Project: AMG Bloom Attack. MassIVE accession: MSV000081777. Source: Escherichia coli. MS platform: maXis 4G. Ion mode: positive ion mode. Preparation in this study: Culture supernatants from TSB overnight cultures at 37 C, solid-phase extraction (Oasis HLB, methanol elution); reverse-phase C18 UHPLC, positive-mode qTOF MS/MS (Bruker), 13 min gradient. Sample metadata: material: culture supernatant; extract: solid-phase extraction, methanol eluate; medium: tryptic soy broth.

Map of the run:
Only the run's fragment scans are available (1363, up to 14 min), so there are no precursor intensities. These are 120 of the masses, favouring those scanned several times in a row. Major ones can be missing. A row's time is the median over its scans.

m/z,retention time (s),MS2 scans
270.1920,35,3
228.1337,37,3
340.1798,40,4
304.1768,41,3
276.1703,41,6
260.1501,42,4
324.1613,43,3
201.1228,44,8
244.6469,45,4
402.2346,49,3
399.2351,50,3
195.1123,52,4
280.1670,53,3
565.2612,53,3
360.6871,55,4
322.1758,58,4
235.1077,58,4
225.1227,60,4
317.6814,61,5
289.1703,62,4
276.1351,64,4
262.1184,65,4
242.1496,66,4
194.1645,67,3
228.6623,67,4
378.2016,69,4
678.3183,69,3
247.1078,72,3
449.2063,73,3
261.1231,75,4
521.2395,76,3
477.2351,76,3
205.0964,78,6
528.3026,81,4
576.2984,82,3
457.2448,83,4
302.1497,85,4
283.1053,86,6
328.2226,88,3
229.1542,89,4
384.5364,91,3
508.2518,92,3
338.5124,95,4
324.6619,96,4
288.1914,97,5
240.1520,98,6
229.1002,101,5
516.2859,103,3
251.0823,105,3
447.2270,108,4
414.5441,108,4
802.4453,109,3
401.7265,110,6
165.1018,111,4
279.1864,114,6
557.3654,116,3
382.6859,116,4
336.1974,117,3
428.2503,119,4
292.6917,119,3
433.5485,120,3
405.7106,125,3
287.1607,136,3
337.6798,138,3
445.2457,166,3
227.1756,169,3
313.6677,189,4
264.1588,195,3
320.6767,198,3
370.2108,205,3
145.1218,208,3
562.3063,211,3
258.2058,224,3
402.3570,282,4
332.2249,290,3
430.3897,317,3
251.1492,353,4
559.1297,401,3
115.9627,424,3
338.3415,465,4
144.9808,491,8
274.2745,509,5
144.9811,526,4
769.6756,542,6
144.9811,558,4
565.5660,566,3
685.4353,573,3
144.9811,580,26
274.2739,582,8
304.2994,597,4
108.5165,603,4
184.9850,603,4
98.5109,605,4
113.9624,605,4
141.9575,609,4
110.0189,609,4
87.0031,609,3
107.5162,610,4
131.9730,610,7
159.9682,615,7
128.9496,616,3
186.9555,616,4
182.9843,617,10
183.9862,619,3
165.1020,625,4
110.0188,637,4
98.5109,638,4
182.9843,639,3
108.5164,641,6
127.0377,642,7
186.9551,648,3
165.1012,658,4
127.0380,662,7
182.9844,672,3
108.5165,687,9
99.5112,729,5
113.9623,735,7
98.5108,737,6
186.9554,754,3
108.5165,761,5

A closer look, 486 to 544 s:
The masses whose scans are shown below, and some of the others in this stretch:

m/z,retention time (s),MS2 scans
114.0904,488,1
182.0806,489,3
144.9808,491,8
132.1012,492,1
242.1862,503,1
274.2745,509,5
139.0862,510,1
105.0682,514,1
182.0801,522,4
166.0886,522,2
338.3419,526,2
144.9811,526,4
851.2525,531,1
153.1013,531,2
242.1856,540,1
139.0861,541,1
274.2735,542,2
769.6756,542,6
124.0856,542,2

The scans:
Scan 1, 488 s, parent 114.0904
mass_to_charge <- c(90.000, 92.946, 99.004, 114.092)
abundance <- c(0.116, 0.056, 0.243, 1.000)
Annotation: Ion formula probably C6H12NO+. This scan alone may not settle the call.

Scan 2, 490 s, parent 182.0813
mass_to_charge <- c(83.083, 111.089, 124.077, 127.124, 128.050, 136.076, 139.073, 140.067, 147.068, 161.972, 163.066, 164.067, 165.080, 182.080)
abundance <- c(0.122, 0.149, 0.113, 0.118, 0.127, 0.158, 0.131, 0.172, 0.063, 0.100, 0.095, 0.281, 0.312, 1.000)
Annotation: Ion C9H12NO3+, likely [M+H]+ of C9H11NO3; structure open.

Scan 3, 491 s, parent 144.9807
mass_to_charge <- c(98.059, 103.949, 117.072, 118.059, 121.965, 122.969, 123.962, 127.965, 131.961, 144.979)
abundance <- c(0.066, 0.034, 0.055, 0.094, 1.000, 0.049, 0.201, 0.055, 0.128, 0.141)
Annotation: Likely inorganic or metal-containing ion. (p = 0.80)

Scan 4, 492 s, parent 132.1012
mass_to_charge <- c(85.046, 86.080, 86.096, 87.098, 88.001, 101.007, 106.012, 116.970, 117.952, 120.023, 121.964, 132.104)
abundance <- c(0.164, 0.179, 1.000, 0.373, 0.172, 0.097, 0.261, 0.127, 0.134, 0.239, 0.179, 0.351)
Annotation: Ion C6H14NO2+, likely [M+H]+ of C6H13NO2; structure open. Some main peaks are unassigned, so the spectrum may be mixed.

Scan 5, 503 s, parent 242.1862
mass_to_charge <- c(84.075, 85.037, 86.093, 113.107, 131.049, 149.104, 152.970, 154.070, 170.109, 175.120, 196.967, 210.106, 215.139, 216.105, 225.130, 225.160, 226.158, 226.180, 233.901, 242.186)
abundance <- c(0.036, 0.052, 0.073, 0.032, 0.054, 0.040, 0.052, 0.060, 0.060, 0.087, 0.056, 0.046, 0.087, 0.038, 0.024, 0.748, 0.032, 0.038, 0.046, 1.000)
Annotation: Ion formula probably C12H24N3O2+. This scan alone may not settle the call. (p = 0.82).
Peak assignments:
  113.107 = C6H13N2+ (C6H11NO2 lost)
  131.049 = C9H7O+
  225.160 = C12H21N2O2+ (NH3 lost)
  242.186 = C12H24N3O2+ (precursor)

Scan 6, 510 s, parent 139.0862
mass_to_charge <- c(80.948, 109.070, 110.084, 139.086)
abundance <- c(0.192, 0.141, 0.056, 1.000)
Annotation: Ion formula probably C7H11N2O+.

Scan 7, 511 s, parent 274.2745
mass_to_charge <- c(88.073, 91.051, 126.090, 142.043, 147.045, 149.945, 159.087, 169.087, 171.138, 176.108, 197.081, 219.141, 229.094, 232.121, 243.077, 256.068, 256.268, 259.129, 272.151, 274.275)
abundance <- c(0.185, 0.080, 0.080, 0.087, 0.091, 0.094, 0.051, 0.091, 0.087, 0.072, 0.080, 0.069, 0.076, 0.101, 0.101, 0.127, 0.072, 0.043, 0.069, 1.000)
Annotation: Ion formula probably C16H36NO2+. This scan alone may not settle the call.

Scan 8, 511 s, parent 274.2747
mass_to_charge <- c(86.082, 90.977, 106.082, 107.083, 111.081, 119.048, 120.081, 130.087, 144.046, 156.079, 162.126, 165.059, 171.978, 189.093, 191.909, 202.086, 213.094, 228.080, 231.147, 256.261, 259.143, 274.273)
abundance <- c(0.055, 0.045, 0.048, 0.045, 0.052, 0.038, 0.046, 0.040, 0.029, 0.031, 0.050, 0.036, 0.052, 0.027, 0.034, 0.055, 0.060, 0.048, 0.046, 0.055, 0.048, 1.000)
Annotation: Composition C16H36NO2+; not identified further. This scan alone may not settle the call.

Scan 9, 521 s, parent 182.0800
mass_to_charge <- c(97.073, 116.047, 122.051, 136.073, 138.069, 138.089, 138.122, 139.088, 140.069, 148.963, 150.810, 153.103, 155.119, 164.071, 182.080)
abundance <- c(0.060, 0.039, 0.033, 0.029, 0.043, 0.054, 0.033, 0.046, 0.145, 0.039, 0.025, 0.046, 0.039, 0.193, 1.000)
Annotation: Ion formula probably C9H12NO3+. (p = 0.64).
Peak assignments:
  138.089 = C8H12NO+ (CO2 lost)
  140.069 = C7H10NO2+ (C2H2O lost)
  164.071 = C9H10NO2+ (H2O lost)
  182.080 = C9H12NO3+ (precursor)
Ranked candidates for C9H11NO3 [M+H]+:
  4-acetyl-3,5-dimethyl-1H-pyrrole-2-carboxylic acid, CC(=O)c1c(C)[nH]c(C(=O)O)c1C, p=14%
  2-acetyl-8-hydroxy-6,7-dihydro-5H-pyrrolizin-3-one, CC(=O)C1=CC2(O)CCCN2C1=O, p=7%
  3-hydroxy-5,6-dimethyl-2,3-dihydrofuro[3,2-c]pyridin-4-one, Cc1cc2c(c(=O)n1C)C(O)CO2, p=5%
  something else, p=74%

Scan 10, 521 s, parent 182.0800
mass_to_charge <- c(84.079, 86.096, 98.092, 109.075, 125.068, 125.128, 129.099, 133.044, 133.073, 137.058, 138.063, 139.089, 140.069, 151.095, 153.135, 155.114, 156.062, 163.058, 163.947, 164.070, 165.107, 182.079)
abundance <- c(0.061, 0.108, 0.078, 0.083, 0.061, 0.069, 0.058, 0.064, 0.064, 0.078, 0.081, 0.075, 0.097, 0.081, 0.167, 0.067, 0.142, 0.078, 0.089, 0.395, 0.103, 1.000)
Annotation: Composition C9H12NO3+; not identified further. This scan alone may not settle the call.

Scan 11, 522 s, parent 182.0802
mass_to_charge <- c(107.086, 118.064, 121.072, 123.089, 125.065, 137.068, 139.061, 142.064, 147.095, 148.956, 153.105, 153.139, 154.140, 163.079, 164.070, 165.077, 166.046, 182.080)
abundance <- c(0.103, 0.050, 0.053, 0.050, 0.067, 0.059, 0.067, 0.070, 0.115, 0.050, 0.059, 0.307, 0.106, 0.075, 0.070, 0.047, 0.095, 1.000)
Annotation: Ion formula probably C9H12NO3+. This scan alone may not settle the call.

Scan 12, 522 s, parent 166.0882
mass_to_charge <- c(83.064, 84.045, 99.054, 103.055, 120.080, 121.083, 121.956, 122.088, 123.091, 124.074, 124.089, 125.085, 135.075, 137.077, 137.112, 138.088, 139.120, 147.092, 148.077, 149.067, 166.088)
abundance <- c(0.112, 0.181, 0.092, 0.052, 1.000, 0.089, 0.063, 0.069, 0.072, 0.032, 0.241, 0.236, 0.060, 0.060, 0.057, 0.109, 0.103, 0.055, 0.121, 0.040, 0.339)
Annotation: Tentatively Phenylalanine, NC(Cc1ccccc1)C(=O)O (C9H11NO2, [M+H]+). This scan alone may not settle the call. (p = 0.64).
Peak assignments:
  84.045 = C4H6NO+ (C5H6O lost)
  103.055 = C8H7+ (CH5NO2 lost)
  120.080 = C8H10N+ (CH2O2 lost)
  148.077 = C9H10NO+ (H2O lost)
Ranked candidates for C9H11NO2 [M+H]+:
  Phenylalanine, NC(Cc1ccccc1)C(=O)O, p=64%
  something else, p=36%

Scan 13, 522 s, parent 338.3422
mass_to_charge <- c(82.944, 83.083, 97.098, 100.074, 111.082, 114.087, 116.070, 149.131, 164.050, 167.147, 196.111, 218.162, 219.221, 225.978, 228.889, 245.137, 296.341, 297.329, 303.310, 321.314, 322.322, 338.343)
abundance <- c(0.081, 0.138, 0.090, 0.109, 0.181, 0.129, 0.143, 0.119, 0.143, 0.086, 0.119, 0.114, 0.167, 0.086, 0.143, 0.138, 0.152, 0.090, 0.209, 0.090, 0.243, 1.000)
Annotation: A weak lead: FA 22:1 amide, C22H43NO, [M+H]+.

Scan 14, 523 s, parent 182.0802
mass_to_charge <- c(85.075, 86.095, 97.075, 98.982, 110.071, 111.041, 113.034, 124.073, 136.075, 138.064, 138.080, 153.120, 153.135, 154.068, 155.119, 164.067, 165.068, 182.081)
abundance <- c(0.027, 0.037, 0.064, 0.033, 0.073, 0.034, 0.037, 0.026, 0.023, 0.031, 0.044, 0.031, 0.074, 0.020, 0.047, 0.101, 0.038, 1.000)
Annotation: Composition C9H12NO3+; not identified further. This scan alone may not settle the call.

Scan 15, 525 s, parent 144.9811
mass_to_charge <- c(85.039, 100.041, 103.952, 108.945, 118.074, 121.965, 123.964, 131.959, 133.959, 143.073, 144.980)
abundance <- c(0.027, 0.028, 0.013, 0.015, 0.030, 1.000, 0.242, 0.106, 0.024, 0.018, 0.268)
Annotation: Likely inorganic or metal-containing ion. (p = 0.80)

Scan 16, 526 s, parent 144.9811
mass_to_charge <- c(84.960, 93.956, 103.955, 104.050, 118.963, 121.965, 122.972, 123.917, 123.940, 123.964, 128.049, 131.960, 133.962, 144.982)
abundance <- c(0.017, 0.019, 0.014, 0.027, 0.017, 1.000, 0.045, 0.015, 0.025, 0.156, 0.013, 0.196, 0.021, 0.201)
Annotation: Likely inorganic or metal-containing ion. (p = 0.80)

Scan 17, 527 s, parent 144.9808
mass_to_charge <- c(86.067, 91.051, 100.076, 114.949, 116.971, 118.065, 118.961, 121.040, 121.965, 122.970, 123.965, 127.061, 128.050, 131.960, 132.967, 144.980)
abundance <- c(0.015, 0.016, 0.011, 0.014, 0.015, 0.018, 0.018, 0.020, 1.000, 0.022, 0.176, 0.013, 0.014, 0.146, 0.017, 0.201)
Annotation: Likely inorganic or metal-containing ion. (p = 0.80)

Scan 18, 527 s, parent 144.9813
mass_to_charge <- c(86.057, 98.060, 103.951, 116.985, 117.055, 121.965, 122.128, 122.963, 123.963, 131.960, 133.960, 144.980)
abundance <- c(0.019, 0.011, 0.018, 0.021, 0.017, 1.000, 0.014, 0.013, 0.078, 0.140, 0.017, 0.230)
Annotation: Likely inorganic or metal-containing ion. (p = 0.80)

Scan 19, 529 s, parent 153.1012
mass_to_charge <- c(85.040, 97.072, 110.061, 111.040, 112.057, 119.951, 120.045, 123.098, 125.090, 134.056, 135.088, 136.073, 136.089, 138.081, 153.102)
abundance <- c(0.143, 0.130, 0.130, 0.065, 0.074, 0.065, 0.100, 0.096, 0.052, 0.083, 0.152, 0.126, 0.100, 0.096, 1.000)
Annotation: Ion formula probably C8H13N2O+. This scan alone may not settle the call.

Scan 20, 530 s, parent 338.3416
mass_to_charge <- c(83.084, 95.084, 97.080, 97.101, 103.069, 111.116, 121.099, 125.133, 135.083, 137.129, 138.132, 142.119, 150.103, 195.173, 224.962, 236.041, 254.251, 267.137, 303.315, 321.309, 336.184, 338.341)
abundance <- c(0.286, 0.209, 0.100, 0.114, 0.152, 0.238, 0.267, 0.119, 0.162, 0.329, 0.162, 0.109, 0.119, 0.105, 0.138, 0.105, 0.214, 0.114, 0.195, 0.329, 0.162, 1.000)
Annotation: Composition C22H44NO+; not identified further. This scan alone may not settle the call.

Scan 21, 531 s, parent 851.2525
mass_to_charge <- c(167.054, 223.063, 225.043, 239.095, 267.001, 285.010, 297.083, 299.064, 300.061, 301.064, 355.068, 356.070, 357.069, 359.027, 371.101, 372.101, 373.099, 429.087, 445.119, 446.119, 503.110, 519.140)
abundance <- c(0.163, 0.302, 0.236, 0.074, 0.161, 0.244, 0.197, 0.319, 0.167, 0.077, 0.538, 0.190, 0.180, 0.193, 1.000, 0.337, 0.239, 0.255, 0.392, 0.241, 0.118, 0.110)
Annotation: Likely siloxane background ion. (p = 0.95)

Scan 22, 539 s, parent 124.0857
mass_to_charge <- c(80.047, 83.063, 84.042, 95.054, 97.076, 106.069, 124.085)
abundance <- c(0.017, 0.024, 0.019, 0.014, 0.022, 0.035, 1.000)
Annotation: Composition C6H10N3+; not identified further. This scan alone may not settle the call.

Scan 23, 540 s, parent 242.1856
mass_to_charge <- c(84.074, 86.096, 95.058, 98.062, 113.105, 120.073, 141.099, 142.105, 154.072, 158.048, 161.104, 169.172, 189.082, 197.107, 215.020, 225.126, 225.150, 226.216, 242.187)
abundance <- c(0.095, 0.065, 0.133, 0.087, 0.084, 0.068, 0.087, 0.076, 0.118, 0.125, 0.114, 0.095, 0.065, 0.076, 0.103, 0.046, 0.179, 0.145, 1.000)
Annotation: Ion formula probably C12H24N3O2+. This scan alone may not settle the call.

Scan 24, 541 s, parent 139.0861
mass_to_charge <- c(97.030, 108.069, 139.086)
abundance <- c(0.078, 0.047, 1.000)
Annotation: Composition C7H11N2O+; not identified further. This scan alone may not settle the call.

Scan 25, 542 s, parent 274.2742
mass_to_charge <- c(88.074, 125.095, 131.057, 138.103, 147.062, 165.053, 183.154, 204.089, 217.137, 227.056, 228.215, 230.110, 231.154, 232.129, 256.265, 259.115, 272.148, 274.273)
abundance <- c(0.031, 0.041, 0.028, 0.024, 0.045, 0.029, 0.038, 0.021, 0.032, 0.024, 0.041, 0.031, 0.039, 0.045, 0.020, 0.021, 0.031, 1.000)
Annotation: Composition C16H36NO2+; not identified further. This scan alone may not settle the call.

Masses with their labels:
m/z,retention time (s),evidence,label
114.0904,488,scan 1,tentatively C6H12NO+
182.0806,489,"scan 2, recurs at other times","probably C9H11NO3 [M+H]+ (perhaps background, or a peak's tail)"
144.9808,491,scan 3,probably an inorganic or metal-containing ion
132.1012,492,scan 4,probably C6H13NO2 [M+H]+ (the spectrum may be mixed)
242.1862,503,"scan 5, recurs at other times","tentatively C12H24N3O2+ (perhaps background, or a peak's tail)"
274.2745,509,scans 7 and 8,tentatively C16H36NO2+
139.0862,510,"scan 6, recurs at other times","tentatively C7H11N2O+ (perhaps background, or a peak's tail)"
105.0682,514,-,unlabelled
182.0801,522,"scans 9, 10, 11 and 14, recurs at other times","tentatively C9H12NO3+ (perhaps background, or a peak's tail)"
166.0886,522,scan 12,"tentatively Phenylalanine, C9H11NO2 [M+H]+"
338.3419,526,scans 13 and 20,"tentatively FA 22:1 amide, C22H43NO [M+H]+, usually a lab contaminant"
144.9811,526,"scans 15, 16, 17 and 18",probably an inorganic or metal-containing ion
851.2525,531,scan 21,probably a siloxane background ion
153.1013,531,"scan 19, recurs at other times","tentatively C8H13N2O+ (perhaps background, or a peak's tail)"
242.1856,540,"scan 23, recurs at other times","tentatively C12H24N3O2+ (perhaps background, or a peak's tail)"
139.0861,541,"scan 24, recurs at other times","probably C7H11N2O+ (perhaps background, or a peak's tail)"
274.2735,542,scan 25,probably C16H36NO2+
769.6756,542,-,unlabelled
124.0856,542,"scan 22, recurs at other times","probably C6H10N3+ (perhaps background, or a peak's tail)"